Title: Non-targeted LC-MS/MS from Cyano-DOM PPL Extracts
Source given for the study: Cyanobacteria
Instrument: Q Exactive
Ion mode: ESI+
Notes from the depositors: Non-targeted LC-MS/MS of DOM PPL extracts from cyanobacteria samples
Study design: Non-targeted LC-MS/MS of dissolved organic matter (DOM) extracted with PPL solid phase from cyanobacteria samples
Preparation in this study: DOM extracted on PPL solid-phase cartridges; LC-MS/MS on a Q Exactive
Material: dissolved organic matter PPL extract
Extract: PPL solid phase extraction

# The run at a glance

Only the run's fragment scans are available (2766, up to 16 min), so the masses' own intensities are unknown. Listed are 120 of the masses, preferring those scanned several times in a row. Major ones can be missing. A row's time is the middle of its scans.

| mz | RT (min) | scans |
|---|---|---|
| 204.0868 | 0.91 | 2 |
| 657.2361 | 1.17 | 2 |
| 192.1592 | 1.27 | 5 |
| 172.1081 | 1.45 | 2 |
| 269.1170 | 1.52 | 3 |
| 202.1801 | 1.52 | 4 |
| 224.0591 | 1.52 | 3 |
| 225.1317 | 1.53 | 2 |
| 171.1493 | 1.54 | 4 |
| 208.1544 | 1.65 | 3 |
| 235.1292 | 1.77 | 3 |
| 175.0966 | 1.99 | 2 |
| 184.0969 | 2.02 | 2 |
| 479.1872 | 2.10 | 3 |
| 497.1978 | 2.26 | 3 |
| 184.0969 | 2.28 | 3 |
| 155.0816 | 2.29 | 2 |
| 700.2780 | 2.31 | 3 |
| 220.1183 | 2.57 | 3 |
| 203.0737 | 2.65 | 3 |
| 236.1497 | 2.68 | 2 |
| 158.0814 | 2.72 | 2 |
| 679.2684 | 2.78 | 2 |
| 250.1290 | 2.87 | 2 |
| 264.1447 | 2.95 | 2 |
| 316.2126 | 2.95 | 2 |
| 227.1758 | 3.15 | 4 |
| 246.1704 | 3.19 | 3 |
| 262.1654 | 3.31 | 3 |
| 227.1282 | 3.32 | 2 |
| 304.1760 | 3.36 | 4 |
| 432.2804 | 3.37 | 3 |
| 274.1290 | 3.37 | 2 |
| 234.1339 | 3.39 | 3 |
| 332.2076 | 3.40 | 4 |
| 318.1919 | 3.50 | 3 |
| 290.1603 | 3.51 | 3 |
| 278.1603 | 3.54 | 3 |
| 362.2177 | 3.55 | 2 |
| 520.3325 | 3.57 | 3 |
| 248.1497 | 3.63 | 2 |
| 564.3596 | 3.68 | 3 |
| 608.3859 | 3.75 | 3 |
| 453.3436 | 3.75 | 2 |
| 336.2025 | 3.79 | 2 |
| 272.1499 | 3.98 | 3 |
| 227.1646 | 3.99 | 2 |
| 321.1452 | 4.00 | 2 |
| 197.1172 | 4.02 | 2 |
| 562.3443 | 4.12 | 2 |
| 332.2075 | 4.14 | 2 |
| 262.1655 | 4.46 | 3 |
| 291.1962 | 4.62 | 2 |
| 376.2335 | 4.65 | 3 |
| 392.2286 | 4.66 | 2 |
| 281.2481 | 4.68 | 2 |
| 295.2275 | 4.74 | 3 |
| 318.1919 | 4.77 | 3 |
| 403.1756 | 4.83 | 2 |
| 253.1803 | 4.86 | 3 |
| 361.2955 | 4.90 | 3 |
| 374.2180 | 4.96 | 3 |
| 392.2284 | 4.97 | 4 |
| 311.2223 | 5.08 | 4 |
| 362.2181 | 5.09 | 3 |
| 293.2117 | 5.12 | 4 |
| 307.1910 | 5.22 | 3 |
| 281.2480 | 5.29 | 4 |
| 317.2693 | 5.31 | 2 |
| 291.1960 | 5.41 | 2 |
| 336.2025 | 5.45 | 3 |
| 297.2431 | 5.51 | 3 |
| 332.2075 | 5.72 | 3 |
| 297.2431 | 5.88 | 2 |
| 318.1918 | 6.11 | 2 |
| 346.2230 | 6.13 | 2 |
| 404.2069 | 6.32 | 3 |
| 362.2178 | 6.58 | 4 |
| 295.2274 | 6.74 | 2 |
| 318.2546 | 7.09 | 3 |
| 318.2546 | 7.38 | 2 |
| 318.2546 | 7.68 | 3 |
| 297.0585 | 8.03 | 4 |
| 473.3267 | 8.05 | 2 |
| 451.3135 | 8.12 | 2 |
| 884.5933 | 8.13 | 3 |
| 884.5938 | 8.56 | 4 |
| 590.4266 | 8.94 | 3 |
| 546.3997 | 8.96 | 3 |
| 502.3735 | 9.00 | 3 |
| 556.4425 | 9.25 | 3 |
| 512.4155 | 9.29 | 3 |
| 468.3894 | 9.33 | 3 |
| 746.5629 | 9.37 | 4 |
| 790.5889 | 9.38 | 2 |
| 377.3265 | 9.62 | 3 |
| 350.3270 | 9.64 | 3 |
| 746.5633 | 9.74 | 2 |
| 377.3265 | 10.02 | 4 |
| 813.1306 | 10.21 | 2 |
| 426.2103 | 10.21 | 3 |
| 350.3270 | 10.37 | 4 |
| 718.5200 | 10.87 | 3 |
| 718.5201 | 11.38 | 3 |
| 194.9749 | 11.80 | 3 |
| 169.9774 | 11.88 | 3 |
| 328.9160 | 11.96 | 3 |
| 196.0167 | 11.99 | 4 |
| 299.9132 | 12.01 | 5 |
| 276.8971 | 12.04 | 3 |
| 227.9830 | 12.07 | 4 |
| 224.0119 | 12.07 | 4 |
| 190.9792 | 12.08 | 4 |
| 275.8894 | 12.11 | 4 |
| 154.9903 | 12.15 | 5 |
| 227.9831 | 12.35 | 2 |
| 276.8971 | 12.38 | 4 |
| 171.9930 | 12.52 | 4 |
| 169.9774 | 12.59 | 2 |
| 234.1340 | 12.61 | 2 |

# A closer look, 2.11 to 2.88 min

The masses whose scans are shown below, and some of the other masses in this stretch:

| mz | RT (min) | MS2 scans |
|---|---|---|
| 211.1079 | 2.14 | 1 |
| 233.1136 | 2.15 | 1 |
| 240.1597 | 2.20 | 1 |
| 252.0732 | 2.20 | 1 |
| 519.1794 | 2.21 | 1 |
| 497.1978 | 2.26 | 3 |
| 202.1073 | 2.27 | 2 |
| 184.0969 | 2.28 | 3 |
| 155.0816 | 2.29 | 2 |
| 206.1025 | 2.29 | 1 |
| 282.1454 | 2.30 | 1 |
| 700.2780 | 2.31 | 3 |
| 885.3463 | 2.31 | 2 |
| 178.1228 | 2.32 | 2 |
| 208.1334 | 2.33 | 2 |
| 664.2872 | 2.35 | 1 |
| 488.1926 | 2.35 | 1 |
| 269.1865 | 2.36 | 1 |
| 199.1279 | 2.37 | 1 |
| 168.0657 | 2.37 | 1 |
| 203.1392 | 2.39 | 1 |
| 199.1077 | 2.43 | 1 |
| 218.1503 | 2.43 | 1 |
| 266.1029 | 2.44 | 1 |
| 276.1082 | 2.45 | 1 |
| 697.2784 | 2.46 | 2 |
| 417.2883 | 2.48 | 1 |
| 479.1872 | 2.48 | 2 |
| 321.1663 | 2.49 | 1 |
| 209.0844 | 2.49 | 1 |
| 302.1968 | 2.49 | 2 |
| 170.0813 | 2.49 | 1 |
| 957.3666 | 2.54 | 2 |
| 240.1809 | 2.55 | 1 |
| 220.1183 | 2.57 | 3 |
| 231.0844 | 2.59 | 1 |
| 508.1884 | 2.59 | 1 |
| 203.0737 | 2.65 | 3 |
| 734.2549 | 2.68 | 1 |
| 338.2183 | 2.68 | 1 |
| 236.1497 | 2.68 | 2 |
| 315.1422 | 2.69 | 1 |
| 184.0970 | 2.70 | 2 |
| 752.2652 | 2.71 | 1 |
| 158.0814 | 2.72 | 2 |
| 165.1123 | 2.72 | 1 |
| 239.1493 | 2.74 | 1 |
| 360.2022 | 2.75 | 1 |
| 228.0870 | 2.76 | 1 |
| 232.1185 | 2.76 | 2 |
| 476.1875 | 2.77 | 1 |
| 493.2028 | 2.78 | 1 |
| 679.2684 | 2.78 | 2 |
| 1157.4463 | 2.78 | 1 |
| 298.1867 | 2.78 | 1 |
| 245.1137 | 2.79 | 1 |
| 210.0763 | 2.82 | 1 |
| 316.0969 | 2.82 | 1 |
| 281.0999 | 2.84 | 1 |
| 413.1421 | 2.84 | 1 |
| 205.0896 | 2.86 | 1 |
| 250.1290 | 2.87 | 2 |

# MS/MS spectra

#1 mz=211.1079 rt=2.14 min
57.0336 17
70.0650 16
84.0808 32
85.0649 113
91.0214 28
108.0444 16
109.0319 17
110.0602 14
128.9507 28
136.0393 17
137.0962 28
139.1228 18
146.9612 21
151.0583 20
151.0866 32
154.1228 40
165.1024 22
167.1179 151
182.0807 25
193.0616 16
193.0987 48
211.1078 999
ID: Ion C10H15N2O3+, likely [M+H]+ of C10H14N2O3; structure open. Estimated probability 0.79.
Fragment ions:
  57.0336: C3H5O+
  70.0650: C4H8N+
  84.0808: C5H10N+
  85.0649: C5H9O+
  108.0444: C6H6NO+
  110.0602: C6H8NO+
  136.0393: C7H6NO2+
  137.0962: C9H13O+
  139.1228: C8H15N2+
  151.0866: C8H11N2O+
  165.1024: C9H13N2O+
  167.1179: C9H15N2O+
  182.0807: C9H12NO3+
  211.1078: precursor

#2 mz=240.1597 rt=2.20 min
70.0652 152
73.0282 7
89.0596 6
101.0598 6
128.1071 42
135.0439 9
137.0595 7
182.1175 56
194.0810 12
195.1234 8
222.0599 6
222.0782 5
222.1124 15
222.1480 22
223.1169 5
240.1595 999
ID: The ion is C13H22NO3+. Estimated probability 1.00.
Fragment ions:
  70.0652: C4H8N+
  73.0282: C3H5O2+
  128.1071: C7H14NO+
  137.0595: C8H9O2+
  182.1175: C10H16NO2+
  222.1480: C13H20NO2+
  240.1595: precursor

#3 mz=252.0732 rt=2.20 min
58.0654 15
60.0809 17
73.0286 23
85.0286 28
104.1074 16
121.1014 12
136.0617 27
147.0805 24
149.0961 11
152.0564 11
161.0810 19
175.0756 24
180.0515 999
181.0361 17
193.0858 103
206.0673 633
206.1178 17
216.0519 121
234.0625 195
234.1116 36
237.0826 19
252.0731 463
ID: Ion C9H10N5O4+, likely [M+H]+ of C9H9N5O4; structure open. Estimated probability 0.78.
Ranked candidates for C9H9N5O4 [M+H]+:
  7% CC(O)C(=O)Nc1nc2ncc(=O)[nH]c2c(=O)[nH]1 (in silico)
  5% 2-amino-3,8-dimethyl-4,7-dioxopteridine-6-carboxylic acid, Cn1c(N)nc2c(nc(C(=O)O)c(=O)n2C)c1=O
  88% not listed
Fragment ions:
  180.0515: C6H6N5O2+
  206.0673: C8H8N5O2+
  216.0519: C9H6N5O2+
  234.0625: C9H8N5O3+
  252.0731: precursor

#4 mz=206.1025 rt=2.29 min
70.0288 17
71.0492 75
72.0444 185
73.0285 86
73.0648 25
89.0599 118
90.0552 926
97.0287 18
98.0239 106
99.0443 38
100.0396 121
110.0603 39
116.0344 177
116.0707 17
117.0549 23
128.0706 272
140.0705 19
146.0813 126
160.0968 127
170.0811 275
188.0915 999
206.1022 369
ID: Ion C8H16NO5+, likely [M+H]+ of C8H15NO5; structure open. Estimated probability 1.00. Class: Carboxylic acids and derivatives.
Ranked candidates for C8H15NO5 [M+H]+:
  10% 3-[(2,3-dihydroxy-3-methylbutanoyl)amino]propanoic acid, CC(C)(O)C(O)C(=O)NCCC(=O)O
  5% 3-[(2,4-dihydroxy-3-methylbutanoyl)amino]propanoic acid, CC(CO)C(O)C(=O)NCCC(=O)O
  85% not listed
Fragment ions:
  71.0492: C4H7O+
  72.0444: C3H6NO+
  73.0285: C3H5O2+
  89.0599: C4H9O2+
  90.0552: C3H8NO2+
  98.0239: C4H4NO2+
  100.0396: C4H6NO2+
  116.0344: C4H6NO3+
  128.0706: C6H10NO2+
  146.0813: C6H12NO3+
  160.0968: C7H14NO3+
  170.0811: C8H12NO3+
  188.0915: C8H14NO4+
  206.1022: precursor

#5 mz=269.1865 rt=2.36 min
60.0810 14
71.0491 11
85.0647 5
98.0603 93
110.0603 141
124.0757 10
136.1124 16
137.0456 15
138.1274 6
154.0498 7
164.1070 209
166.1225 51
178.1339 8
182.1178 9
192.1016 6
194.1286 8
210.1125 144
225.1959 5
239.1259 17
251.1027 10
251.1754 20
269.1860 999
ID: The ion is C14H25N2O3+. Estimated probability 0.94.
Fragment ions:
  60.0810: C3H10N+
  71.0491: C4H7O+
  98.0603: C5H8NO+
  110.0603: C6H8NO+
  124.0757: C7H10NO+
  136.1124: C9H14N+
  164.1070: C10H14NO+
  166.1225: C10H16NO+
  182.1178: C10H16NO2+
  210.1125: C11H16NO3+
  251.1754: C14H23N2O2+
  269.1860: precursor

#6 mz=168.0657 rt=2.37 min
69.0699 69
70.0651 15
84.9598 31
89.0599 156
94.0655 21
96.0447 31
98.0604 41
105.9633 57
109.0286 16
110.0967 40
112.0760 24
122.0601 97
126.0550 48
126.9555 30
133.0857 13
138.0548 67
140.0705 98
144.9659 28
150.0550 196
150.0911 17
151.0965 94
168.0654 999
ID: The ion is C8H10NO3+. Estimated probability 1.00.
Fragment ions:
  69.0699: C5H9+
  70.0651: C4H8N+
  94.0655: C6H8N+
  96.0447: C5H6NO+
  98.0604: C5H8NO+
  109.0286: C6H5O2+
  112.0760: C6H10NO+
  122.0601: C7H8NO+
  126.0550: C6H8NO2+
  138.0548: C7H8NO2+
  140.0705: C7H10NO2+
  150.0550: C8H8NO2+
  168.0654: precursor

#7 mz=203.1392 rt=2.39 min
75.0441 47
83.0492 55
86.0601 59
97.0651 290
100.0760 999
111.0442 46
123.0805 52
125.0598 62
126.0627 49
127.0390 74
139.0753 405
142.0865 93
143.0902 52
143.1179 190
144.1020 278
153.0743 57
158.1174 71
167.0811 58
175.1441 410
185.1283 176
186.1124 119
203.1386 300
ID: The ion is C9H19N2O3+. Estimated probability 0.99.
Fragment ions:
  75.0441: C3H7O2+
  83.0492: C5H7O+
  86.0601: C4H8NO+
  97.0651: C6H9O+
  100.0760: C5H10NO+
  111.0442: C6H7O2+
  123.0805: C8H11O+
  125.0598: C7H9O2+
  139.0753: C8H11O2+
  142.0865: C7H12NO2+
  143.1179: C7H15N2O+
  144.1020: C7H14NO2+
  158.1174: C8H16NO2+
  175.1441: C8H19N2O2+
  185.1283: C9H17N2O2+
  186.1124: C9H16NO3+
  203.1386: precursor

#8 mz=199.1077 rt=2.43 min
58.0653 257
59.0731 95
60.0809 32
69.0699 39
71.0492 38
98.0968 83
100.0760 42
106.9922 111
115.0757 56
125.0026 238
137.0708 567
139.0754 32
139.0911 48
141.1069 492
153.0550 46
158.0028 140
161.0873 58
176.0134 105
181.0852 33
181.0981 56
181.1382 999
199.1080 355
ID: Ion formula probably C9H15N2O3+.

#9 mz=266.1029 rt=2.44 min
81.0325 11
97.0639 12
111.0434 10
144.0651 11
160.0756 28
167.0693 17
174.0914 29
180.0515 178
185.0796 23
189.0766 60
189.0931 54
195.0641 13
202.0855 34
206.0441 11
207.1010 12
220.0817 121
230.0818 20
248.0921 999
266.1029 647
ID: The ion is C13H16NO5+. Estimated probability 0.99.
Ranked candidates for C13H15NO5 [M+H]+:
  33% CC12C=CC3(O1)C(C(=O)N1CCCOC13)C2C(=O)O
  7% Pyranterrone F, CCCC=Cc1oc2c(c(=O)c1O)C(=O)NC2CO
  60% not listed
Fragment ions:
  189.0766: C8H13O5+
  248.0921: C13H14NO4+
  266.1029: precursor

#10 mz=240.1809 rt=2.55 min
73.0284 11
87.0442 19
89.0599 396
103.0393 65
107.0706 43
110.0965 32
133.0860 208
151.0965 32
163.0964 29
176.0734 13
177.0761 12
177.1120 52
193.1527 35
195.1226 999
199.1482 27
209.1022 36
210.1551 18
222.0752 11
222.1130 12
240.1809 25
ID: Ion C10H26NO5+, likely [M+NH4]+ of C10H22O5; structure open. Estimated probability 0.94. Class: Organooxygen compounds.
Ranked candidates for C10H22O5 [M+NH4]+:
  41% 3,6,9,12-Tetraoxatetradecan-1-ol, CCOCCOCCOCCOCCO
  59% not listed
Fragment ions:
  89.0599: C4H9O2+
  103.0393: C4H7O3+
  107.0706: C4H11O3+
  177.1120: C8H17O4+
  195.1226: C8H19O5+
  240.1809: precursor

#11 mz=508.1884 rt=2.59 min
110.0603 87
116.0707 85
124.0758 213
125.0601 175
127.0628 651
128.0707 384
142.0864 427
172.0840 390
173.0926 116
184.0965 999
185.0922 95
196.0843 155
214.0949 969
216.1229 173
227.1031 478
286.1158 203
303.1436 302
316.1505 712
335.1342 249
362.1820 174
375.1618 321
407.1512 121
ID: Small ions: 125.0601 C7H9O2+, 116.0707 C5H10NO2+, 110.0603 C6H8NO+.

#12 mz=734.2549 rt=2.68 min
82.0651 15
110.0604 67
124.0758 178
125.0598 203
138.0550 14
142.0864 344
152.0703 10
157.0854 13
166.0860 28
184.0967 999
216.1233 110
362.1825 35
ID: Formula only (level 4): ion C24H48NO24+; adduct uncertain.
Fragment ions:
  125.0598: C7H9O2+
  184.0967: C9H14NO3+
  216.1233: C10H18NO4+

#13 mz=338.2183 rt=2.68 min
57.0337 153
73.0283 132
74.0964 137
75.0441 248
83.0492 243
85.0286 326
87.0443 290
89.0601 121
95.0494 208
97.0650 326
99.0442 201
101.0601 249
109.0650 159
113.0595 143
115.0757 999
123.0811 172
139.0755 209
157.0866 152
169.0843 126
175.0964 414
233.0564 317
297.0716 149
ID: Ion C15H32NO7+, likely [M+NH4]+ of C15H28O7; structure open. A better scan would help confirm this. Estimated probability 0.85.
Fragment ions:
  57.0337: C3H5O+
  73.0283: C3H5O2+
  75.0441: C3H7O2+
  83.0492: C5H7O+
  85.0286: C4H5O2+
  87.0443: C4H7O2+
  89.0601: C4H9O2+
  95.0494: C6H7O+
  97.0650: C6H9O+
  99.0442: C5H7O2+
  101.0601: C5H9O2+
  109.0650: C7H9O+
  113.0595: C6H9O2+
  115.0757: C6H11O2+
  123.0811: C8H11O+
  139.0755: C8H11O2+
  157.0866: C8H13O3+
  175.0964: C8H15O4+

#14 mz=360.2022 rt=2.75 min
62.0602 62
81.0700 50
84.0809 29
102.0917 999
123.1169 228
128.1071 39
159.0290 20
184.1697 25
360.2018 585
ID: Ion C17H30NO7+, likely [M+H]+ of C17H29NO7; structure open. Estimated probability 0.92.
Ranked candidates for C17H29NO7 [M+H]+:
  13% CC1(C)CC(OC(=O)CC(CC(=O)O)C(=O)O)CC(C)(C)N1CCO (in silico)
  87% not listed
Fragment ions:
  62.0602: C2H8NO+
  81.0700: C6H9+
  102.0917: C5H12NO+
  123.1169: C9H15+
  360.2018: precursor

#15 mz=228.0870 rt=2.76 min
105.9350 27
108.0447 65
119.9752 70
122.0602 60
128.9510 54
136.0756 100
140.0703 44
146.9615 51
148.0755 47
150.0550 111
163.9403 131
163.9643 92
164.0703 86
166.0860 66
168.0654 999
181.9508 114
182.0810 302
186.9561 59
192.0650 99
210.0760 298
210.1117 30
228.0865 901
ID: Ion C10H14NO5+, likely [M+H]+ of C10H13NO5; structure open. Estimated probability 0.91.
Ranked candidates for C10H13NO5 [M+H]+:
  7% O=C(O)CCc1c[nH]c(CO)c1CC(=O)O
  4% 2-[(3-oxocyclohexen-1-yl)amino]butanedioic acid, O=C(O)CC(NC1=CC(=O)CCC1)C(=O)O
  89% not listed
Fragment ions:
  108.0447: C6H6NO+
  122.0602: C7H8NO+
  136.0756: C8H10NO+
  140.0703: C7H10NO2+
  148.0755: C9H10NO+
  150.0550: C8H8NO2+
  164.0703: C9H10NO2+
  166.0860: C9H12NO2+
  168.0654: C8H10NO3+
  182.0810: C9H12NO3+
  192.0650: C10H10NO3+
  210.0760: C10H12NO4+
  228.0865: precursor

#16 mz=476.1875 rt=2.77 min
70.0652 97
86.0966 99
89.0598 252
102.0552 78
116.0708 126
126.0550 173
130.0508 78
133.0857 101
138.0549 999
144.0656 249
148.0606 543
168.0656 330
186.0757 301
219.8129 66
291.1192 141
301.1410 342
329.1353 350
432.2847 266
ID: [M+H]+ of C19H29N3O11. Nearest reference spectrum (anNAM)-Ae, C1OC2OC1C(O)C(OC(C)C(=O)NC(C)C(=O)NC(CCC(=O)O)C(=O)O)C2NC(C)=O; the fit is partial, so an isomer is as likely. (Organic acids and derivatives / Carboxylic acids and derivatives).
Fragment ions:
  102.0552: C4H8NO2+
  116.0708: C5H10NO2+
  126.0550: C6H8NO2+
  130.0508: C5H8NO3+
  138.0549: C7H8NO2+
  144.0656: C6H10NO3+
  148.0606: C5H10NO4+
  168.0656: C8H10NO3+
  186.0757: C8H12NO4+
  301.1410: C13H21N2O6+
  329.1353: C14H21N2O7+

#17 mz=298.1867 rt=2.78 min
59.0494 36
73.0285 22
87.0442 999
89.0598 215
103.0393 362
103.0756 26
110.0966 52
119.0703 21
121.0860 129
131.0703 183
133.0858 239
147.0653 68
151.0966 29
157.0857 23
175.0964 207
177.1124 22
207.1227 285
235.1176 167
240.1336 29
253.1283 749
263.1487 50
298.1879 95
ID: Ion C12H28NO7+, likely [M+NH4]+ of C12H24O7; structure open. Estimated probability 0.95. Class: Carboxylic acids and derivatives.
Ranked candidates for C12H24O7 [M+NH4]+:
  48% CCOC(=O)COCCOCCOCCOCCO
  52% not listed
Fragment ions:
  87.0442: C4H7O2+
  89.0598: C4H9O2+
  103.0393: C4H7O3+
  121.0860: C5H13O3+
  131.0703: C6H11O3+
  133.0858: C6H13O3+
  147.0653: C6H11O4+
  207.1227: C9H19O5+
  235.1176: C10H19O6+
  253.1283: C10H21O7+
  263.1487: C12H23O6+
  298.1879: precursor

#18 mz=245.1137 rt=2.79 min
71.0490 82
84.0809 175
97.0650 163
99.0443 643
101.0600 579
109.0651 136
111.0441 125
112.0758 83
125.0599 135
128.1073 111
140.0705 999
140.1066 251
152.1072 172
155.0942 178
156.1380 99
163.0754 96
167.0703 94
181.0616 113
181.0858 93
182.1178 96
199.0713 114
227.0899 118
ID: Ion formula probably C10H17N2O5+. Another ion of the same compound would help confirm this. Estimated probability 0.76.
Fragment ions:
  71.0490: C4H7O+
  84.0809: C5H10N+
  97.0650: C6H9O+
  99.0443: C5H7O2+
  101.0600: C5H9O2+
  109.0651: C7H9O+
  111.0441: C6H7O2+
  112.0758: C6H10NO+
  125.0599: C7H9O2+
  128.1073: C7H14NO+
  140.0705: C7H10NO2+
  140.1066: C8H14NO+
  152.1072: C9H14NO+
  167.0703: C9H11O3+
  181.0616: C8H9N2O3+
  199.0713: C8H11N2O4+

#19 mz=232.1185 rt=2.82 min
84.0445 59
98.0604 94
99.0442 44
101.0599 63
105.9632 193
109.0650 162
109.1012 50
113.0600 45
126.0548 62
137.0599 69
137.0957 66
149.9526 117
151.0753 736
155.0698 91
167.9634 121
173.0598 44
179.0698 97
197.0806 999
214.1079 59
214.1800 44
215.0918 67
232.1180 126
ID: Ion C10H18NO5+, likely [M+NH4]+ of C10H14O5; structure open. Estimated probability 0.75.
Fragment ions:
  99.0442: C5H7O2+
  101.0599: C5H9O2+
  109.0650: C7H9O+
  109.1012: C8H13+
  113.0600: C6H9O2+
  137.0599: C8H9O2+
  137.0957: C9H13O+
  151.0753: C9H11O2+
  155.0698: C8H11O3+
  179.0698: C10H11O3+
  197.0806: C10H13O4+
  214.1079: C10H16NO4+
  215.0918: C10H15O5+
  232.1180: precursor

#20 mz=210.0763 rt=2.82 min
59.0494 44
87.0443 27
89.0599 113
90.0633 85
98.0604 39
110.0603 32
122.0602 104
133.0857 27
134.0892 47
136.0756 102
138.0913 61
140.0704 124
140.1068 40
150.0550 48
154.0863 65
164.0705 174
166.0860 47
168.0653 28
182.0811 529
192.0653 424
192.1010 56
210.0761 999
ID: Elutes with scan 15, and the two masses fit one molecule, C10H13NO5, as [M+H]+ there and [M+H-H2O]+ here. The ion is then C10H12NO4+.
Fragment ions:
  59.0494: C3H7O+
  87.0443: C4H7O2+
  89.0599: C4H9O2+
  98.0604: C5H8NO+
  110.0603: C6H8NO+
  122.0602: C7H8NO+
  136.0756: C8H10NO+
  138.0913: C8H12NO+
  140.0704: C7H10NO2+
  150.0550: C8H8NO2+
  154.0863: C8H12NO2+
  164.0705: C9H10NO2+
  166.0860: C9H12NO2+
  168.0653: C8H10NO3+
  182.0811: C9H12NO3+
  192.0653: C10H10NO3+
  210.0761: precursor

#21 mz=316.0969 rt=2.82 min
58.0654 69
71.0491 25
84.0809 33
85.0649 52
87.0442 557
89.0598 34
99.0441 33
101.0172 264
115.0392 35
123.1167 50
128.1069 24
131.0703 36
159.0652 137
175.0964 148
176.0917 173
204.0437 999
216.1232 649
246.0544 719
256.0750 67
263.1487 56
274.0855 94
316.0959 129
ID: Small ions: 123.1167 C9H15+, 87.0442 C4H7O2+, 58.0654 C3H8N+. Tentative formulas, best first: C12H18N3O5S+ 0.33.

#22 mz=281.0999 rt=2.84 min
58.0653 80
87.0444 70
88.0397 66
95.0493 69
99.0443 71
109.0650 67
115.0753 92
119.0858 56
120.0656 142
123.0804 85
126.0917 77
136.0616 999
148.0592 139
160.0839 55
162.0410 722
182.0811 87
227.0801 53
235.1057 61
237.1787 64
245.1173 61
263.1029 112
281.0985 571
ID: Ion C10H13N6O4+, likely [M+H]+ of C10H12N6O4; structure open. A better scan would help confirm this. Estimated probability 0.72.
Ranked candidates for C10H12N6O4 [M+H]+:
  31% 3-hydroxy-2-(7H-purin-6-ylcarbamoylamino)butanoic acid, CC(O)C(NC(=O)Nc1ncnc2nc[nH]c12)C(=O)O
  69% not listed
Fragment ions:
  58.0653: C3H8N+
  87.0444: C4H7O2+
  88.0397: C3H6NO2+
  95.0493: C6H7O+
  99.0443: C5H7O2+
  115.0753: C6H11O2+
  120.0656: C4H10NO3+
  126.0917: C7H12NO+
  136.0616: C5H6N5+
  162.0410: C6H4N5O+
  281.0985: precursor

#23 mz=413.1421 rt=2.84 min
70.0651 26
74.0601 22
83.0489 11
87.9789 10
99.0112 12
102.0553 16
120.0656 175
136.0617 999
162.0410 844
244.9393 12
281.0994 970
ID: N6-Threonylcarbamoyladenosine, C15H20N6O8, [M+H]+, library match (level 2). SMILES CC(O)C(NC(=O)Nc1ncnc2c1ncn2C1OC(CO)C(O)C1O)C(=O)O. Belongs to Nucleosides, nucleotides, and analogues / Purine nucleosides.
Fragment ions:
  74.0601: C3H8NO+
  102.0553: C4H8NO2+
  120.0656: C4H10NO3+
  136.0617: C5H6N5+ protonated adenine
  162.0410: C6H4N5O+
  281.0994: C10H13N6O4+

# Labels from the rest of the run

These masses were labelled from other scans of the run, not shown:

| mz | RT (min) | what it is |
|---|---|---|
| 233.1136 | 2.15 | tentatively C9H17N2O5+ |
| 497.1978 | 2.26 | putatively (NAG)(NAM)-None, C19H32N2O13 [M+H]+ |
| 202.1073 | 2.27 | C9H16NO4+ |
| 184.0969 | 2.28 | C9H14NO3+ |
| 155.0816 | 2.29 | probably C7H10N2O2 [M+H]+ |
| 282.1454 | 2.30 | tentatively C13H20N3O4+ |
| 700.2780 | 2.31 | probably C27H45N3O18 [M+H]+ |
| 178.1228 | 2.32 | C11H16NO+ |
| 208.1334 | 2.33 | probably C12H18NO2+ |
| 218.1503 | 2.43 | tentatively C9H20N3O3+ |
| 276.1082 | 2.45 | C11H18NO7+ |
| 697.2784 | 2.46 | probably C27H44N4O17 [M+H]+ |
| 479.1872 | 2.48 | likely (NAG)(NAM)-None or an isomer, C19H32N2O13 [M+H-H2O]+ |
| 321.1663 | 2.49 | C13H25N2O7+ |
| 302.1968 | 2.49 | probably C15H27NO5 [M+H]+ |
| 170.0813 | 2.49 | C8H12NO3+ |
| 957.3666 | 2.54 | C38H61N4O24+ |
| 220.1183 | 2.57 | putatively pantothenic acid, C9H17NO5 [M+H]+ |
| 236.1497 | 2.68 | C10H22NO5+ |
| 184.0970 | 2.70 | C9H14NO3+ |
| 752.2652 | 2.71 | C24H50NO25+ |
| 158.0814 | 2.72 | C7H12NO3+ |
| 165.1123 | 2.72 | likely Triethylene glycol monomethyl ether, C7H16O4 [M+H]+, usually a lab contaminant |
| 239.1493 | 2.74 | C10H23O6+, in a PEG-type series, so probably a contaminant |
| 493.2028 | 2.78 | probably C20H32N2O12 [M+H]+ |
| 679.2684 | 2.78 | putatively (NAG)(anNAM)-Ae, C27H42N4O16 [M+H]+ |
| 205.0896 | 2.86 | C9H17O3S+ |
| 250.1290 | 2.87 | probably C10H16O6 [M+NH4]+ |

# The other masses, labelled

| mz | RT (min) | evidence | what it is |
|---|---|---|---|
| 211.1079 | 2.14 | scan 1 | probably C10H14N2O3 [M+H]+ |
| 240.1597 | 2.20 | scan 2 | C13H22NO3+ |
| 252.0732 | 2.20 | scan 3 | probably C9H9N5O4 [M+H]+ |
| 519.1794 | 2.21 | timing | probably [M+Na]+ of the molecule that gives 497.1978 (putatively (NAG)(NAM)-None) |
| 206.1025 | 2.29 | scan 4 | probably C8H15NO5 [M+H]+ |
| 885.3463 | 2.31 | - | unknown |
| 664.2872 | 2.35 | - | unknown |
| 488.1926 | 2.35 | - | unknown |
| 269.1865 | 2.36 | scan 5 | C14H25N2O3+ |
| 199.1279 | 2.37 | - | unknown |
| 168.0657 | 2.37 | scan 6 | C8H10NO3+ |
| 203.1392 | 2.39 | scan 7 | C9H19N2O3+ |
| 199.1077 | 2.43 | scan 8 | tentatively C9H15N2O3+ |
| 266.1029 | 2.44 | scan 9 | C13H16NO5+ |
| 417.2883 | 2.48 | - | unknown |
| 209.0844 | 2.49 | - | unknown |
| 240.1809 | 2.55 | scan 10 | probably C10H22O5 [M+NH4]+ |
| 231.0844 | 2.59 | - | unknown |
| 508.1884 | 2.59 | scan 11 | unknown |
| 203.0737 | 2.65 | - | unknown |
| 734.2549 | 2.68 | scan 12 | C24H48NO24+ |
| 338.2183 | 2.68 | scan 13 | probably C15H28O7 [M+NH4]+ |
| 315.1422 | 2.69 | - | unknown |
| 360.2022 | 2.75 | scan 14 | probably C17H29NO7 [M+H]+ |
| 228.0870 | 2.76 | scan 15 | probably C10H13NO5 [M+H]+ |
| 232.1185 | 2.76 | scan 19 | probably C10H14O5 [M+NH4]+ |
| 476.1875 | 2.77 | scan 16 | tentatively (anNAM)-Ae or an isomer, C19H29N3O11 [M+H]+ |
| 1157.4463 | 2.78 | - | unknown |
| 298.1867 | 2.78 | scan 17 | probably C12H24O7 [M+NH4]+ |
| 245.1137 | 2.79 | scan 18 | tentatively C10H17N2O5+ |
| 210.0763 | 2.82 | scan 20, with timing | probably [M+H-H2O]+ of the molecule that gives 228.0870 (C10H13NO5) |
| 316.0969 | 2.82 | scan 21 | unknown |
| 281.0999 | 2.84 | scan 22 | probably C10H12N6O4 [M+H]+ |
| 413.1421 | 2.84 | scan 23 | putatively N6-Threonylcarbamoyladenosine, C15H20N6O8 [M+H]+ |

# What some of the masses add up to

- At 2.26 min, 2 masses probably come from one molecule, putatively (NAG)(NAM)-None (C19H32N2O13): 497.1978 [M+H]+ and 519.1794 [M+Na]+.
- At 2.76 min, 2 masses probably come from one molecule, C10H13NO5: 228.0870 [M+H]+ and 210.0763 [M+H-H2O]+.